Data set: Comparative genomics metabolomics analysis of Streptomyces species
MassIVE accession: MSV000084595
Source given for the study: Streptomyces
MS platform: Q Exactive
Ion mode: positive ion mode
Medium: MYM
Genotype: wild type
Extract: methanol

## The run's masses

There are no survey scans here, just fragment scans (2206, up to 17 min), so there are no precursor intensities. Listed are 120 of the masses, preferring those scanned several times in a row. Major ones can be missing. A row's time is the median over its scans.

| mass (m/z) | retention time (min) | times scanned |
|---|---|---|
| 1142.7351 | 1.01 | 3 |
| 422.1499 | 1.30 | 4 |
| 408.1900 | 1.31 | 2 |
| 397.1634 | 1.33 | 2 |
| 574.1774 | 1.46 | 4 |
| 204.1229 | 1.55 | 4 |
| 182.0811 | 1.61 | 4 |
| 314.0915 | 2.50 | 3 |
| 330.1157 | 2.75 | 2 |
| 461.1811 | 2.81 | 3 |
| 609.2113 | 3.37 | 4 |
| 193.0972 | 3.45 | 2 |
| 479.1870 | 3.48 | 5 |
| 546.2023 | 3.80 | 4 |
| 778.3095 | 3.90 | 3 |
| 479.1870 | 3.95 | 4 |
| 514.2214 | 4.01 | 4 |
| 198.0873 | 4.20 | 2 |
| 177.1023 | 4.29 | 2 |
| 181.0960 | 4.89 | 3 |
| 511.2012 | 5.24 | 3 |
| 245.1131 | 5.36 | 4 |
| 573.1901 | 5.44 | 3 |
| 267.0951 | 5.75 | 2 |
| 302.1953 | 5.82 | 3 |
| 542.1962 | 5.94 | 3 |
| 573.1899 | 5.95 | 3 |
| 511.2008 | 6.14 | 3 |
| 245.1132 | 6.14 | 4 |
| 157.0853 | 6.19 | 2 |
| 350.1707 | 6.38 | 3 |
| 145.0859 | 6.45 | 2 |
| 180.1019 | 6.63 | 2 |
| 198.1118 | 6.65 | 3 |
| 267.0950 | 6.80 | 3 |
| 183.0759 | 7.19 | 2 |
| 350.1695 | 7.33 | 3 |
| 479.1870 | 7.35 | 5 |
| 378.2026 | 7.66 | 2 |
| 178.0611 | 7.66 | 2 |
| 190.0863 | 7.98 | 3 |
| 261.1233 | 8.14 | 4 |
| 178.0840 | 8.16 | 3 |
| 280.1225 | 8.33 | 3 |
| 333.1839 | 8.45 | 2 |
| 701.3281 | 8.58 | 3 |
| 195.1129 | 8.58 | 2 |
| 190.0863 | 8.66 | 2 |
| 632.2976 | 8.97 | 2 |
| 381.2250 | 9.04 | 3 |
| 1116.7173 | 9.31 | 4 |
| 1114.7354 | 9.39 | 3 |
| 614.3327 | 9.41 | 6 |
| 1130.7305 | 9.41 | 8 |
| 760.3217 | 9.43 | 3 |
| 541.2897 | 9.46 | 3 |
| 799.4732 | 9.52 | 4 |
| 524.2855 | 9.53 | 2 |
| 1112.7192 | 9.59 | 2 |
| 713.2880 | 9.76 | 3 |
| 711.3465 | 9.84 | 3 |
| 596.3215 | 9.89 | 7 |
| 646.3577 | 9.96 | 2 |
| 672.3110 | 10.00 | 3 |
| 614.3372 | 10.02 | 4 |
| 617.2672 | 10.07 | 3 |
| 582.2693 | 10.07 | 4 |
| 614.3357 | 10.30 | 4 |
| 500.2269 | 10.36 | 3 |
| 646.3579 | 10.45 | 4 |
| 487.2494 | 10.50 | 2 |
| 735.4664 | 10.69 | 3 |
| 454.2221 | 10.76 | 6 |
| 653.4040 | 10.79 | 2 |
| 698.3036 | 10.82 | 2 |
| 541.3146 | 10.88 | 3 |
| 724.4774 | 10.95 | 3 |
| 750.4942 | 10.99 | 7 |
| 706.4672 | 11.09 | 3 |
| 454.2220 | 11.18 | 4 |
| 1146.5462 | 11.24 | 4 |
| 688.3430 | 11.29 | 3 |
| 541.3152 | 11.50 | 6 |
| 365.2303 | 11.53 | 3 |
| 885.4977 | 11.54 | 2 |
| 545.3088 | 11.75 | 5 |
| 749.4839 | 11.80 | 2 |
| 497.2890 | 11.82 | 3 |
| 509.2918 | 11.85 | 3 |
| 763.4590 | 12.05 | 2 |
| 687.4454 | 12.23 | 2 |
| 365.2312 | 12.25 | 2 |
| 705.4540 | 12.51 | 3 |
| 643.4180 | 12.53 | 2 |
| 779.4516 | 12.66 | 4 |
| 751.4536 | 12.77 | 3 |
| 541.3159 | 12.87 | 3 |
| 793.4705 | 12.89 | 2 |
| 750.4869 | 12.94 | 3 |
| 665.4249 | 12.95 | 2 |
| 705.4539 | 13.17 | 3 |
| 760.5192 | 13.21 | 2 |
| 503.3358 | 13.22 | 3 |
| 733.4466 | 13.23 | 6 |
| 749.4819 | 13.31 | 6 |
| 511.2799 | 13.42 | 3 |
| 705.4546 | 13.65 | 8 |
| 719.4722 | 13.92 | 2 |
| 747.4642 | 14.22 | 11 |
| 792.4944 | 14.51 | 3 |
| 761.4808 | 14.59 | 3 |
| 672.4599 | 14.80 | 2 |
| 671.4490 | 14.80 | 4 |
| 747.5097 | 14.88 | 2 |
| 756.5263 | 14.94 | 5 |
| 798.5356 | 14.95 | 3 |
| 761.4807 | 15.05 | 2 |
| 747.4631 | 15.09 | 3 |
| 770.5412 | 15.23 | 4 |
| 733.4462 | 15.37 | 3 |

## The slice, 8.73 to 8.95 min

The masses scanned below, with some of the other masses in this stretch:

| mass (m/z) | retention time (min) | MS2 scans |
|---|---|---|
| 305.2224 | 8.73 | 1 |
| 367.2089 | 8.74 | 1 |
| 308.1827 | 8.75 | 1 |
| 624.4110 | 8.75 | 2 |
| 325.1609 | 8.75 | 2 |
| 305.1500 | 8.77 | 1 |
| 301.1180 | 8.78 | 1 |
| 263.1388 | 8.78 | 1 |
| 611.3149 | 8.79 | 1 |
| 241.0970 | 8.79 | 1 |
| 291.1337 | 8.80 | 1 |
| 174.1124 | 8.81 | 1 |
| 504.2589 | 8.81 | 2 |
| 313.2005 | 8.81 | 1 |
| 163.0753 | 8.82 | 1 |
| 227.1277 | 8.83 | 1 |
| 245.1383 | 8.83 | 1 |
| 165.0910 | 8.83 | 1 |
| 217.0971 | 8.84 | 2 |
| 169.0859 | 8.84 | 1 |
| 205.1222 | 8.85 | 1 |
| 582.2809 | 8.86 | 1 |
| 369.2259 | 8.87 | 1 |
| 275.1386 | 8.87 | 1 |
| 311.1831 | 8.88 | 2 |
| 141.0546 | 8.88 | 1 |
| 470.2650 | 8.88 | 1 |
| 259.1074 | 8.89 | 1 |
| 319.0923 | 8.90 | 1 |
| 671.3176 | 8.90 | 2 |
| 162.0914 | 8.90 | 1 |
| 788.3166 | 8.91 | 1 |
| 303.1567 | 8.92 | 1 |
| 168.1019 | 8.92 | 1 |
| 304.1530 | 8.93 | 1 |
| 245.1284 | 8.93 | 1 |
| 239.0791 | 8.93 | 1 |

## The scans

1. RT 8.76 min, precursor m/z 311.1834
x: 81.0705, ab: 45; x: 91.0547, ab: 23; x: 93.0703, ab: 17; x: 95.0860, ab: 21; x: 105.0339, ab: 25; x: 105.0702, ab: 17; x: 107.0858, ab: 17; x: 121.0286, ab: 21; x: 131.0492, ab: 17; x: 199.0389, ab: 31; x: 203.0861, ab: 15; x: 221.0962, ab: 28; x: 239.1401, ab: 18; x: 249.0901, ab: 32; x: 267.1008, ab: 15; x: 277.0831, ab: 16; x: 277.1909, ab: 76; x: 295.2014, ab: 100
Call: Tentative composition C15H28NaO5+. Another ion of the same compound would help confirm this. Much of the strong signal is not assigned to this ion.

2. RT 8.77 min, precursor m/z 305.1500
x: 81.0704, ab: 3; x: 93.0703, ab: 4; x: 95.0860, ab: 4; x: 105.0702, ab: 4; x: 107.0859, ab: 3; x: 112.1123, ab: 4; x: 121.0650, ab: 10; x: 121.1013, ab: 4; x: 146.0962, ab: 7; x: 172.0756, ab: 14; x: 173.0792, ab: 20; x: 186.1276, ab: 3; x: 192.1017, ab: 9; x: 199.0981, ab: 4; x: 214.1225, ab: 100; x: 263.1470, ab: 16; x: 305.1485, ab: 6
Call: Ranked ion formulas (unconfirmed): C16H21N2O4+, score 0.80. If right, neutral C16H20N2O4, [M+H]+. Under C16H21N2O4+: assigned ions: 214.1225 C14H16NO+, 192.1017 C11H14NO2+, 172.0756 C11H10NO+, 146.0962 C10H12N+, 121.0650 C8H9O+.

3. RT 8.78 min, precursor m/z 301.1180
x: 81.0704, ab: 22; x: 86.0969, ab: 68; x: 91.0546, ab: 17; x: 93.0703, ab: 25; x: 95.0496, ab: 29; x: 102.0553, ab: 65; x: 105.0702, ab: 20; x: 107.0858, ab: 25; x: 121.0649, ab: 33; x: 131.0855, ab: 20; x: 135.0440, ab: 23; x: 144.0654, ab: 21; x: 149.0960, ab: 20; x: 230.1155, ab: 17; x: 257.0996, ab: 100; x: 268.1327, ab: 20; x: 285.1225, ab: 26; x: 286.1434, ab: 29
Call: C16H17N2O4+; most likely C16H16N2O4 as [M+H]+. No structure assigned. This scan alone may not settle the call. Confidence 0.84.
Peak assignments:
- 81.0704 C6H9+
- 91.0546 C7H7+
- 93.0703 C7H9+
- 95.0496 C6H7O+
- 102.0553 C4H8NO2+
- 105.0702 C8H9+
- 107.0858 C8H11+
- 121.0649 C8H9O+
- 131.0855 C10H11+
- 135.0440 C8H7O2+
- 144.0654 C6H10NO3+
- 149.0960 C10H13O+
Ranked candidates for C16H16N2O4 [M+H]+:
- C=CC1=C(C)C(=CC2=NC(=O)C(CCC(=O)O)=C2C)NC1=O 14%
- none of these 86%

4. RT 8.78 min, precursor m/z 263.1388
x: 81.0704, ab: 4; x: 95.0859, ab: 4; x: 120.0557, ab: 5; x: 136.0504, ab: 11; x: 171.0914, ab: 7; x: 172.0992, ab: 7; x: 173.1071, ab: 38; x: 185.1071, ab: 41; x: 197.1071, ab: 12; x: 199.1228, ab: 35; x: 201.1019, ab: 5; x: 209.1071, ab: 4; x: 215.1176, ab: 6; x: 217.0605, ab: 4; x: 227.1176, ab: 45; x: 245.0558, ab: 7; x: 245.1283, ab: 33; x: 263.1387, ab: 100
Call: Ion formula C14H19N2O3+; adduct and structure open. Confidence 1.00.
Peak assignments:
- 81.0704 C6H9+
- 95.0859 C7H11+
- 171.0914 C11H11N2+ (C3H8O3 lost)
- 172.0992 C11H12N2+•
- 173.1071 C11H13N2+ (C3H6O3 lost)
- 185.1071 C12H13N2+ (C2H6O3 lost)
- 197.1071 C13H13N2+
- 199.1228 C13H15N2+ (CH2O2 + H2O lost)
- 201.1019 C12H13N2O+ (C2H6O2 lost)
- 209.1071 C14H13N2+ (3 H2O lost)
- 215.1176 C13H15N2O+ (CH4O2 lost)
- 227.1176 C14H15N2O+ (2 H2O lost)
- 245.1283 C14H17N2O2+ (H2O lost)
- 263.1387 C14H19N2O3+ precursor

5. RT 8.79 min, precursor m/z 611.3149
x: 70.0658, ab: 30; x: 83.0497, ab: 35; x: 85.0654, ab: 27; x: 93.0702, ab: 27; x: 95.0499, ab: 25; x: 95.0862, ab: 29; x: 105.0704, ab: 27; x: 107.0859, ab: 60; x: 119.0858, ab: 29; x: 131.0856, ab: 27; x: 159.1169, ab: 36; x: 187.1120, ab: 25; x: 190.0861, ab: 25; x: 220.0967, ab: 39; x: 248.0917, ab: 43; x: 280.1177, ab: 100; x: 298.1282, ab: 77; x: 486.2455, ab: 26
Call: Low-mass fragments fit 159.1169 C12H15+, 131.0856 C10H11+, 119.0858 C9H11+, 107.0859 C8H11+, 105.0704 C8H9+, 95.0862 C7H11+, 93.0702 C7H9+, 85.0654 C5H9O+, 83.0497 C5H7O+.

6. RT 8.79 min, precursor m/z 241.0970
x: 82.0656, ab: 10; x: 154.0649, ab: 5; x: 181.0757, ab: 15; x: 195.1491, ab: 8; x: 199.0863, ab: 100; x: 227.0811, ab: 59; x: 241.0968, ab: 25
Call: C14H13N2O2+; most likely C14H12N2O2 as [M+H]+. No structure assigned. Confidence 0.99.
Peak assignments:
- 82.0656 C5H8N+
- 154.0649 C11H8N+ (C3H5NO2 lost)
- 181.0757 C12H9N2+ (C2H4O2 lost)
- 199.0863 C12H11N2O+ (C2H2O lost)
- 227.0811 C13H11N2O2+ (CH2 lost)
- 241.0968 C14H13N2O2+ precursor
Ranked candidates for C14H12N2O2 [M+H]+:
- COC(=O)c1cc2c([nH]c3ccccc32)c(C)n1 16%
- none of these 84%

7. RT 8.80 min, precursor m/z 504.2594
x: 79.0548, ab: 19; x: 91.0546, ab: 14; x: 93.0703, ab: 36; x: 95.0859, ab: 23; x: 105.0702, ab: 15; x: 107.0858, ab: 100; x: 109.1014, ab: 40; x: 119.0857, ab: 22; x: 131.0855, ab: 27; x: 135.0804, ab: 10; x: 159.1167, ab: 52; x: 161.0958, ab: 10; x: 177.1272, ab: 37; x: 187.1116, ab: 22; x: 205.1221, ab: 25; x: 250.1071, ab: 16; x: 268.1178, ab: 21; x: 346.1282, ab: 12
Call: Tentative composition C27H38NO8+. Confidence 0.79.
Peak assignments:
- 79.0548 C6H7+
- 91.0546 C7H7+
- 93.0703 C7H9+
- 95.0859 C7H11+
- 105.0702 C8H9+
- 107.0858 C8H11+
- 109.1014 C8H13+
- 119.0857 C9H11+
- 131.0855 C10H11+
- 135.0804 C9H11O+
- 159.1167 C12H15+
- 161.0958 C11H13O+
- 177.1272 C12H17O+
- 187.1116 C13H15O+
- 205.1221 C13H17O2+
- 250.1071 C13H16NO4+
- 268.1178 C13H18NO5+
- 346.1282 C18H20NO6+

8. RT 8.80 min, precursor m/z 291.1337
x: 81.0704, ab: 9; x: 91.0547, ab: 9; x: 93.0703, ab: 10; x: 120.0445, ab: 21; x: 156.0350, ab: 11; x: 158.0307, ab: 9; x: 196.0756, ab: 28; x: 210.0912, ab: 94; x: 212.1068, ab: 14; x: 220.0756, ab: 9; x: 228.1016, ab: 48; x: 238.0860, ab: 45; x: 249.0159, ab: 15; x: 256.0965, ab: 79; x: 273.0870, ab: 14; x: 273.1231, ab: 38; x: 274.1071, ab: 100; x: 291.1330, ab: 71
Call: Ion formula C15H19N2O4+; adduct and structure open. Confidence 0.98.
Peak assignments:
- 81.0704 C6H9+
- 91.0547 C7H7+
- 93.0703 C7H9+
- 120.0445 C7H6NO+
- 196.0756 C13H10NO+
- 210.0912 C14H12NO+
- 212.1068 C14H14NO+ (CH5NO3 lost)
- 220.0756 C15H10NO+
- 228.1016 C14H14NO2+ (CH5NO2 lost)
- 238.0860 C15H12NO2+ (2 H2O + NH3 lost)
- 256.0965 C15H14NO3+ (H2O + NH3 lost)
- 273.1231 C15H17N2O3+ (H2O lost)
- 274.1071 C15H16NO4+ (NH3 lost)
- 291.1330 C15H19N2O4+ precursor

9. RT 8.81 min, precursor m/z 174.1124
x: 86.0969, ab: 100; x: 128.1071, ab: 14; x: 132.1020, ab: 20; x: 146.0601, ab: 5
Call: [M+H]+ of C8H15NO3; a weak lead is N-acetyl-l-leucine, CC(=O)NC(CC(C)C)C(=O)O or something close to it. Confidence 0.62. Class: Carboxylic acids and derivatives.
Peak assignments:
- 86.0969 C5H12N+ (C3H4O3 lost)
- 128.1071 C7H14NO+ (CH2O2 lost)
- 132.1020 C6H14NO2+ (C2H2O lost)

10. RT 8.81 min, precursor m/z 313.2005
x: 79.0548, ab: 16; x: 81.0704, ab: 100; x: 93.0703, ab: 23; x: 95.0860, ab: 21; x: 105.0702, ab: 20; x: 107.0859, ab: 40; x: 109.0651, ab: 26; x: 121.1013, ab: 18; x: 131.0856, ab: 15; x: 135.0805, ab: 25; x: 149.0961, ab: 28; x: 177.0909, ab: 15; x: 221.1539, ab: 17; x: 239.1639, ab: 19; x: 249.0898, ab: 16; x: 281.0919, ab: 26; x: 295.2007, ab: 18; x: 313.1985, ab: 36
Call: Tentative composition C17H29O5+. Confidence 0.78.
Peak assignments:
- 79.0548 C6H7+
- 81.0704 C6H9+
- 93.0703 C7H9+
- 95.0860 C7H11+
- 105.0702 C8H9+
- 107.0859 C8H11+
- 109.0651 C7H9O+
- 121.1013 C9H13+
- 131.0856 C10H11+
- 135.0805 C9H11O+
- 149.0961 C10H13O+
- 221.1539 C14H21O2+ (C3H8O3 lost)
- 239.1639 C14H23O3+ (C3H6O2 lost)
- 313.1985 C17H29O5+ precursor

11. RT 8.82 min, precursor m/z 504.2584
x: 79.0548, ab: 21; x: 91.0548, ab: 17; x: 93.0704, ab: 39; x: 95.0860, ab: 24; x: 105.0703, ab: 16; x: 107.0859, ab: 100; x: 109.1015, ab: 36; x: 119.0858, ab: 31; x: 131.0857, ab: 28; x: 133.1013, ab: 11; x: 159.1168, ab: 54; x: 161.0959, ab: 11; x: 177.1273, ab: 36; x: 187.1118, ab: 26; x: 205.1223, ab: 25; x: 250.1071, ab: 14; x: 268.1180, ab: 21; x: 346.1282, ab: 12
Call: C27H38NO8+; most likely C27H37NO8 as [M+H]+. No structure assigned. Confidence 0.78.
Peak assignments:
- 79.0548 C6H7+
- 91.0548 C7H7+
- 93.0704 C7H9+
- 95.0860 C7H11+
- 105.0703 C8H9+
- 107.0859 C8H11+
- 109.1015 C8H13+
- 119.0858 C9H11+
- 131.0857 C10H11+
- 133.1013 C10H13+
- 159.1168 C12H15+
- 161.0959 C11H13O+
- 177.1273 C12H17O+
- 187.1118 C13H15O+
- 205.1223 C13H17O2+
- 250.1071 C13H16NO4+
- 268.1180 C13H18NO5+
- 346.1282 C18H20NO6+
Ranked candidates for C27H37NO8 [M+H]+:
- COC1CCC=C(C)C(=O)NC2=CC(=O)C(O)=C(C2=O)C2OC(C(C)C=C(C)C1O)C(OC)CC2C 29%
- none of these 71%

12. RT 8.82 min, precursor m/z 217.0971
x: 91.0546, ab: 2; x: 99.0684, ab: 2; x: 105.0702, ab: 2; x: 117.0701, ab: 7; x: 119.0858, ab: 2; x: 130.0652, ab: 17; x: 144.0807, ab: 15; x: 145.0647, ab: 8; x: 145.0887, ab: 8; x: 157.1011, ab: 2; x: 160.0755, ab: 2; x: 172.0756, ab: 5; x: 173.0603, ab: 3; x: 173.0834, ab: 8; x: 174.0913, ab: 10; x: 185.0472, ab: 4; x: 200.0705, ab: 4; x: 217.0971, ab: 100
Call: C12H13N2O2+; most likely C12H12N2O2 as [M+H]+. No structure assigned. Confidence 0.84.
Peak assignments:
- 91.0546 C7H7+
- 105.0702 C8H9+
- 117.0701 C9H9+
- 119.0858 C9H11+ (C3H2N2O2 lost)
- 130.0652 C9H8N+ (C3H5NO2 lost)
- 144.0807 C10H10N+ (C2H3NO2 lost)
- 145.0647 C10H9O+ (C2H4N2O lost)
- 145.0887 C10H11N+•
- 160.0755 C10H10NO+ (C2H3NO lost)
- 172.0756 C11H10NO+ (CH3NO lost)
- 173.0603 C11H9O2+ (CH4N2 lost)
- 173.0834 C11H11NO+•
- 174.0913 C11H12NO+ (HNCO lost)
- 185.0472 C11H7NO2+•
- 200.0705 C12H10NO2+ (NH3 lost)
- 217.0971 C12H13N2O2+ precursor

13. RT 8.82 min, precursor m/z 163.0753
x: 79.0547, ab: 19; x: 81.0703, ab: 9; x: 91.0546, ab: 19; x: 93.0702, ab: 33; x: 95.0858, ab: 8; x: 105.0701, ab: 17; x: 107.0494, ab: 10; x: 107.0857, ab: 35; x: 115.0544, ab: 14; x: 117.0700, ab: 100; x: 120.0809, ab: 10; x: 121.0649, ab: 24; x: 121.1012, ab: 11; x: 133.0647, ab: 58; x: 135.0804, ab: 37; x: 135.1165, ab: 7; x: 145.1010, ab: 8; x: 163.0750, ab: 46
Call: Ion formula C10H11O2+; adduct and structure open. Confidence 1.00.
Peak assignments:
- 79.0547 C6H7+ (C4H4O2 lost)
- 81.0703 C6H9+ (C4H2O2 lost)
- 91.0546 C7H7+ (C3H4O2 lost)
- 93.0702 C7H9+ (C3H2O2 lost)
- 105.0701 C8H9+ (C2H2O2 lost)
- 107.0494 C7H7O+ (C3H4O lost)
- 107.0857 C8H11+ (C2O2 lost)
- 115.0544 C9H7+ (CH4O2 lost)
- 117.0700 C9H9+ (CH2O2 lost)
- 121.0649 C8H9O+ (C2H2O lost)
- 133.0647 C9H9O+ (CH2O lost)
- 135.0804 C9H11O+ (CO lost)
- 163.0750 C10H11O2+ precursor

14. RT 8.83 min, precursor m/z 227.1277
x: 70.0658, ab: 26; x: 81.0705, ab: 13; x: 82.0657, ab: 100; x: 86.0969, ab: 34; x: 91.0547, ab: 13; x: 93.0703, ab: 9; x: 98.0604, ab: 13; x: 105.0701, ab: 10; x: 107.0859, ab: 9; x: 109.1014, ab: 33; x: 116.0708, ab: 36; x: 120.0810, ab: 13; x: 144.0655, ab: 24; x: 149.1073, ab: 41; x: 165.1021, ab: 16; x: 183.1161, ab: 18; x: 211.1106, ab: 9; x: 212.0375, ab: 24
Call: Losses from the precursor: C6H10O4 to 81.0705. Low-mass fragments fit 165.1021 C9H13N2O+, 149.1073 C9H13N2+, 120.0810 C8H10N+, 109.1014 C8H13+, 107.0859 C8H11+, 105.0701 C8H9+, 93.0703 C7H9+, 91.0547 C7H7+, 86.0969 C5H12N+, 82.0657 C5H8N+, 81.0705 C6H9+.

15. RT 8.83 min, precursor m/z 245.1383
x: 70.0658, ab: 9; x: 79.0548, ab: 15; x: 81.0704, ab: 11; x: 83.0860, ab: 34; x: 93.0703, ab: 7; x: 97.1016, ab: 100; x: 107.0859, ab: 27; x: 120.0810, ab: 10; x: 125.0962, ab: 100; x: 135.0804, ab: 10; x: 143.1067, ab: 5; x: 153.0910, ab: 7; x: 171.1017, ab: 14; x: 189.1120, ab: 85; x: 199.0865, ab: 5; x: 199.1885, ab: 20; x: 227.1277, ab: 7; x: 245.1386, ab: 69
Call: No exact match. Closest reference: Diethyl 2-methyl-3-oxosuccinate, CCOC(=O)C(=O)C(C)C(=O)OCC ([M+H]+ 203.0914), shifted by +42.0470 (+C3H6). That gives C12H20O5 ([M+H]+). The scaffold is a hypothesis.
Peak assignments:
- 79.0548 C6H7+
- 81.0704 C6H9+
- 83.0860 C6H11+
- 93.0703 C7H9+
- 97.1016 C7H13+
- 107.0859 C8H11+
- 125.0962 C8H13O+
- 135.0804 C9H11O+
- 153.0910 C9H13O2+ (C3H8O3 lost)
- 171.1017 C9H15O3+ (C3H6O2 lost)
- 189.1120 C9H17O4+ (C3H4O lost)
- 245.1386 C12H21O5+ precursor

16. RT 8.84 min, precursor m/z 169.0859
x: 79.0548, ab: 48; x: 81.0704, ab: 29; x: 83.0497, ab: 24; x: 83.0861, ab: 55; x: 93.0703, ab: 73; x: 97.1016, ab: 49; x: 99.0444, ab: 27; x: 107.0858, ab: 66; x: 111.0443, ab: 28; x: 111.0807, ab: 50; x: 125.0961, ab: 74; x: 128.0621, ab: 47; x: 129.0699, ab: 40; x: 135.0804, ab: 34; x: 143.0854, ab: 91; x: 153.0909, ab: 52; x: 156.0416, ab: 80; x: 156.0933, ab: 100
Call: Losses from the precursor: CO2 to 125.0961, C3H2O3 to 83.0861. Low-mass fragments fit 135.0804 C9H11O+, 125.0961 C8H13O+, 111.0807 C7H11O+, 111.0443 C6H7O2+, 107.0858 C8H11+, 99.0444 C5H7O2+, 97.1016 C7H13+, 93.0703 C7H9+, 83.0861 C6H11+, 83.0497 C5H7O+, 81.0704 C6H9+, 79.0548 C6H7+.

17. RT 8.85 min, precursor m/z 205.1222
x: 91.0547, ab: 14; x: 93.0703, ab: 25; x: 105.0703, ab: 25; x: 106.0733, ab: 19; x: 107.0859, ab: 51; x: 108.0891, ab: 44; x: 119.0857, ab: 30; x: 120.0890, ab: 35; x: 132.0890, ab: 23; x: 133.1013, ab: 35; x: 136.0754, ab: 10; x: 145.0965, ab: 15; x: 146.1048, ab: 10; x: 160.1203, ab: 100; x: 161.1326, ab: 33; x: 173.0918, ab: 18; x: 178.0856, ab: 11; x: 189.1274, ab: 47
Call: Ion formula C13H17O2+; adduct and structure open. Much of the strong signal is not assigned to this ion.

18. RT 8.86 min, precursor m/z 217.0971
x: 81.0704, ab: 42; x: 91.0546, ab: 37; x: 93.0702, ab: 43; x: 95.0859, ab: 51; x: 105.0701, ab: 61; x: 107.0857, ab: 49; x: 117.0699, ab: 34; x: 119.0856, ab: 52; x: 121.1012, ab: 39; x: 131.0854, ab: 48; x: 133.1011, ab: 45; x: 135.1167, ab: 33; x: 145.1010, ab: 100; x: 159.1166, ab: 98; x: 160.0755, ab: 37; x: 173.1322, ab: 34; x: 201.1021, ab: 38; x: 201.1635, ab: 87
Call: C12H13N2O2+; most likely C12H12N2O2 as [M+H]+. No structure assigned. This scan alone may not settle the call. Confidence 0.91.
Peak assignments:
- 81.0704 C6H9+
- 91.0546 C7H7+
- 93.0702 C7H9+
- 105.0701 C8H9+
- 107.0857 C8H11+
- 117.0699 C9H9+
- 119.0856 C9H11+ (C3H2N2O2 lost)
- 121.1012 C9H13+ (C3N2O2 lost)
- 131.0854 C10H11+ (C2H2N2O2 lost)
- 133.1011 C10H13+ (C2N2O2 lost)
- 145.1010 C11H13+ (CN2O2 lost)
- 160.0755 C10H10NO+ (C2H3NO lost)
Ranked candidates for C12H12N2O2 [M+H]+:
- N-Acetyl-beta-oxotryptamine, CC(=O)NCC(=O)c1c[nH]c2ccccc12 24%
- none of these 76%

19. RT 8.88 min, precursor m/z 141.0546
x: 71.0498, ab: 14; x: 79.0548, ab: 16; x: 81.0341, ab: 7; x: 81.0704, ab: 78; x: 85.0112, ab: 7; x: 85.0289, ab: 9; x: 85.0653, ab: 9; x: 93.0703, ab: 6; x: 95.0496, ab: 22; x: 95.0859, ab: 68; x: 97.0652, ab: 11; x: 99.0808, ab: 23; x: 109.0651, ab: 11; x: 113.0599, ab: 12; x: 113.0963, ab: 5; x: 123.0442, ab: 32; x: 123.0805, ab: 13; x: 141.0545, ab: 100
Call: Ion formula C7H9O3+; adduct and structure open. Confidence 1.00.
Peak assignments:
- 71.0498 C4H7O+ (C3H2O2 lost)
- 79.0548 C6H7+ (CH2O3 lost)
- 81.0341 C5H5O+ (C2H4O2 lost)
- 85.0289 C4H5O2+ (C3H4O lost)
- 85.0653 C5H9O+ (C2O2 lost)
- 95.0496 C6H7O+ (CH2O2 lost)
- 97.0652 C6H9O+ (CO2 lost)
- 113.0599 C6H9O2+ (CO lost)
- 123.0442 C7H7O2+ (H2O lost)
- 141.0545 C7H9O3+ precursor

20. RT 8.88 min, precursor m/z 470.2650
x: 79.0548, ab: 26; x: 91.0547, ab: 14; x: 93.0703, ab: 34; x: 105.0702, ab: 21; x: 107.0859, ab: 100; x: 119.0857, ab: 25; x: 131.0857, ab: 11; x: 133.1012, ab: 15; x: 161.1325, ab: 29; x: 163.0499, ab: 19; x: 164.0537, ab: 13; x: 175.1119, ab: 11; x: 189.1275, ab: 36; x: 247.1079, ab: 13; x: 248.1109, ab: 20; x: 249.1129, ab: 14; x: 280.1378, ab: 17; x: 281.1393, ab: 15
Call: Low-mass fragments fit 163.0499 C8H7N2O2+, 161.1325 C12H17+, 133.1012 C10H13+, 131.0857 C10H11+, 119.0857 C9H11+, 107.0859 C8H11+, 105.0702 C8H9+, 93.0703 C7H9+, 91.0547 C7H7+, 79.0548 C6H7+.

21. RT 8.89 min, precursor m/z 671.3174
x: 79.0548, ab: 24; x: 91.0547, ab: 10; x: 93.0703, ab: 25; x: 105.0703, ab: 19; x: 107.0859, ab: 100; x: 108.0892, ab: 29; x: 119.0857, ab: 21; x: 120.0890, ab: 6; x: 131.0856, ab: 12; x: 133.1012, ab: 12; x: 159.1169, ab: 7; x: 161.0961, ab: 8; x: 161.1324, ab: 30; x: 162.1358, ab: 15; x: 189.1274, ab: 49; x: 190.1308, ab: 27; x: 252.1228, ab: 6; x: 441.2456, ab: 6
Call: Tentative composition C35H47N2O11+. Confidence 0.89.
Peak assignments:
- 79.0548 C6H7+
- 91.0547 C7H7+
- 93.0703 C7H9+
- 105.0703 C8H9+
- 107.0859 C8H11+
- 119.0857 C9H11+
- 131.0856 C10H11+
- 133.1012 C10H13+
- 159.1169 C12H15+
- 161.0961 C11H13O+
- 161.1324 C12H17+
- 189.1274 C13H17O+
- 252.1228 C13H18NO4+

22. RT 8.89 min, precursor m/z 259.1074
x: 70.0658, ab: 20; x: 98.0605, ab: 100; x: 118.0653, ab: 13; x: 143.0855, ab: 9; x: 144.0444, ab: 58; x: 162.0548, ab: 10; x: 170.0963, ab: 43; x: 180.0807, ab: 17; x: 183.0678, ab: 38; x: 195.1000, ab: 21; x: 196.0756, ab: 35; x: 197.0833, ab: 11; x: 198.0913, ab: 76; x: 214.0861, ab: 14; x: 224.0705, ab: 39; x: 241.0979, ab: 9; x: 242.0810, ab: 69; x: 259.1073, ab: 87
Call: C14H15N2O3+; most likely C14H14N2O3 as [M+H]+. No structure assigned. Confidence 0.80.
Peak assignments:
- 70.0658 C4H8N+
- 98.0605 C5H8NO+
- 118.0653 C8H8N+
- 143.0855 C11H11+
- 144.0444 C9H6NO+
- 162.0548 C9H8NO2+ (C5H7NO lost)
- 170.0963 C12H12N+ (C2H3NO3 lost)
- 180.0807 C13H10N+ (CH5NO3 lost)
- 183.0678 C12H9NO+•
- 196.0756 C13H10NO+ (CH5NO2 lost)
- 197.0833 C13H11NO+•
- 198.0913 C13H12NO+ (CH3NO2 lost)
- 214.0861 C13H12NO2+ (CH3NO lost)
- 224.0705 C14H10NO2+ (H2O + NH3 lost)
- 241.0979 C14H13N2O2+ (H2O lost)
- 242.0810 C14H12NO3+ (NH3 lost)
- 259.1073 C14H15N2O3+ precursor

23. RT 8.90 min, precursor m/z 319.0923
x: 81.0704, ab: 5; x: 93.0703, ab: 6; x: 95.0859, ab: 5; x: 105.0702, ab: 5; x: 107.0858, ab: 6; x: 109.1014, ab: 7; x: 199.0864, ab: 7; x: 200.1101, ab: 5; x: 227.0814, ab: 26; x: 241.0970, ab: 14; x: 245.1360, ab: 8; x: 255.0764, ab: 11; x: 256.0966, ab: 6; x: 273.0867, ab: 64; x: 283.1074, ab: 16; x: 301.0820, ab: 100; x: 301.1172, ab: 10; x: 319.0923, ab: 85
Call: C15H15N2O6+; most likely C15H14N2O6 as [M+H]+. No structure assigned. Confidence 0.74.
Peak assignments:
- 81.0704 C6H9+
- 93.0703 C7H9+
- 95.0859 C7H11+
- 105.0702 C8H9+
- 107.0858 C8H11+
- 199.0864 C12H11N2O+
- 227.0814 C13H11N2O2+ (C2H4O4 lost)
- 241.0970 C14H13N2O2+ (CH2O4 lost)
- 255.0764 C14H11N2O3+ (CH2O2 + H2O lost)
- 273.0867 C14H13N2O4+ (CH2O2 lost)
- 301.0820 C15H13N2O5+ (H2O lost)
- 319.0923 C15H15N2O6+ precursor

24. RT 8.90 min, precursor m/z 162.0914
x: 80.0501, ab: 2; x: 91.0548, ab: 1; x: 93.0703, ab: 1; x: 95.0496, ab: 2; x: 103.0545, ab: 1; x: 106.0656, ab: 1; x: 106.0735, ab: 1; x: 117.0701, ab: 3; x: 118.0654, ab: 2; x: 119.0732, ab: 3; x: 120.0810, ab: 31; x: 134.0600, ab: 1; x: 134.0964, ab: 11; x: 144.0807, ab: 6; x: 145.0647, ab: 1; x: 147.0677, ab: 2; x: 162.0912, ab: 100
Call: Ion formula C10H12NO+; adduct and structure open. Confidence 1.00.
Peak assignments:
- 80.0501 C5H6N+ (C5H6O lost)
- 91.0548 C7H7+ (C3H5NO lost)
- 93.0703 C7H9+ (C3H3NO lost)
- 95.0496 C6H7O+ (C4H5N lost)
- 106.0656 C7H8N+ (C3H4O lost)
- 117.0701 C9H9+ (CH3NO lost)
- 118.0654 C8H8N+ (C2H4O lost)
- 120.0810 C8H10N+ (C2H2O lost)
- 134.0964 C9H12N+ (CO lost)
- 144.0807 C10H10N+ (H2O lost)
- 162.0912 C10H12NO+ precursor

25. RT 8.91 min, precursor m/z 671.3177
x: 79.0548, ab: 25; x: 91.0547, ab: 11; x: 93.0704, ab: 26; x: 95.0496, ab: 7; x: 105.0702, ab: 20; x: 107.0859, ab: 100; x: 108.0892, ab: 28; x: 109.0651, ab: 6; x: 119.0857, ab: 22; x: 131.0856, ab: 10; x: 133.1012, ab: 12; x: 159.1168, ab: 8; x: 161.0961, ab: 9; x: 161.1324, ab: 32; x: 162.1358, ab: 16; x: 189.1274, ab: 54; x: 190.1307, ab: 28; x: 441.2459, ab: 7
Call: Tentative composition C35H47N2O11+. Confidence 0.89.
Peak assignments:
- 79.0548 C6H7+
- 91.0547 C7H7+
- 93.0704 C7H9+
- 95.0496 C6H7O+
- 105.0702 C8H9+
- 107.0859 C8H11+
- 109.0651 C7H9O+
- 119.0857 C9H11+
- 131.0856 C10H11+
- 133.1012 C10H13+
- 159.1168 C12H15+
- 161.0961 C11H13O+
- 161.1324 C12H17+
- 189.1274 C13H17O+

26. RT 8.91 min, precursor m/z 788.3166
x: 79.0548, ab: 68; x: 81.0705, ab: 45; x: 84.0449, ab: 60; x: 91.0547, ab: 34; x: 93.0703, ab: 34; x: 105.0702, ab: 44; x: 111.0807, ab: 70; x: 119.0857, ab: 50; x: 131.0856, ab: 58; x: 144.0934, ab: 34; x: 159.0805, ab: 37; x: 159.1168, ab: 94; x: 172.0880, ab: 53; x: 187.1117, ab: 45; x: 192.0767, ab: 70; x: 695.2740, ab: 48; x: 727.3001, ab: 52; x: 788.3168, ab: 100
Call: Low-mass fragments fit 159.1168 C12H15+, 131.0856 C10H11+, 119.0857 C9H11+, 111.0807 C7H11O+, 105.0702 C8H9+, 93.0703 C7H9+, 91.0547 C7H7+, 84.0449 C4H6NO+, 81.0705 C6H9+, 79.0548 C6H7+. Often a marker: 91.0547 (benzyl or tropylium), 84.0449 (glutamate or glutamine fragment); isomers are possible.

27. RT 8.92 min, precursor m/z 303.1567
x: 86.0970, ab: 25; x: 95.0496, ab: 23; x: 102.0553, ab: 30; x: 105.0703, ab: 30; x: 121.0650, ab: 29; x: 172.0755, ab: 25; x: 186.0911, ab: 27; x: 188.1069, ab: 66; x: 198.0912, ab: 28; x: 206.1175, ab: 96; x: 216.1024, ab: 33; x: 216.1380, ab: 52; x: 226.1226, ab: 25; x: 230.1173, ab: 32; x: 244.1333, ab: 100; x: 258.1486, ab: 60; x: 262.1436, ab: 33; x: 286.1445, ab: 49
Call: Low-mass fragments fit 121.0650 C8H9O+, 105.0703 C8H9+, 102.0553 C4H8NO2+, 95.0496 C6H7O+, 86.0970 C5H12N+. Often a marker: 86.0970 (leucine or isoleucine immonium); isomers are possible.

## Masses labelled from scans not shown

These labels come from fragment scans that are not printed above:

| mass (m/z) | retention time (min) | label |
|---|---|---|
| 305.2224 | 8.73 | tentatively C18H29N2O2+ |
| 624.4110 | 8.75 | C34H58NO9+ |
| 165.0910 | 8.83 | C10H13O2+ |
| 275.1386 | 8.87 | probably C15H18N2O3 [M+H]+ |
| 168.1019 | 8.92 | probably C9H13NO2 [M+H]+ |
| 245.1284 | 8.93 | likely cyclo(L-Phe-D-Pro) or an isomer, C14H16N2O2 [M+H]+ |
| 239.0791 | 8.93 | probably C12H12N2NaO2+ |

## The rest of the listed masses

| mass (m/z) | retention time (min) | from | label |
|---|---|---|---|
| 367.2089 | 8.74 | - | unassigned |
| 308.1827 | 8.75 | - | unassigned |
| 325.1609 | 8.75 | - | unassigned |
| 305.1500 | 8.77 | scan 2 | unassigned |
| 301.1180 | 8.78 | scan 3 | probably C16H16N2O4 [M+H]+ |
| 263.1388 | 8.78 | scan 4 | C14H19N2O3+ |
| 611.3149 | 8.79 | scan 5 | unassigned |
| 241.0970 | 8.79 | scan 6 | probably C14H12N2O2 [M+H]+ |
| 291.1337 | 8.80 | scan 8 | C15H19N2O4+ |
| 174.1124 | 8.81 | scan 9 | tentatively N-acetyl-l-leucine or an isomer, C8H15NO3 [M+H]+ |
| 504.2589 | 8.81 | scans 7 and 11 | probably C27H37NO8 [M+H]+ |
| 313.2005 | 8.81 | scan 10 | tentatively C17H29O5+ |
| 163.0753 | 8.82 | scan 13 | C10H11O2+ |
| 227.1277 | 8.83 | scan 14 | unassigned |
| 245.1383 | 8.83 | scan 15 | probably C12H20O5 [M+H]+ |
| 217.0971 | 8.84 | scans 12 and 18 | probably C12H12N2O2 [M+H]+ |
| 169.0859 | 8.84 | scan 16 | unassigned |
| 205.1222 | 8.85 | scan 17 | probably C13H17O2+ (the spectrum may be mixed) |
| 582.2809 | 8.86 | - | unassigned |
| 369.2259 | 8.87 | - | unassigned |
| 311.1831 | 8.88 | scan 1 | tentatively C15H28NaO5+ (the spectrum may be mixed) |
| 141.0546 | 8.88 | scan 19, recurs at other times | C7H9O3+ (perhaps background, or a peak's tail) |
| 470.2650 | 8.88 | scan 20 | unassigned |
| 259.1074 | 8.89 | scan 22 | probably C14H14N2O3 [M+H]+ |
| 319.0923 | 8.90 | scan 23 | probably C15H14N2O6 [M+H]+ |
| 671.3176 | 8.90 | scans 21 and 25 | tentatively C35H47N2O11+ |
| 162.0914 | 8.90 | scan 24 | C10H12NO+ |
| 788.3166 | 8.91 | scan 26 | unassigned |
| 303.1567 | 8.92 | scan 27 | unassigned |
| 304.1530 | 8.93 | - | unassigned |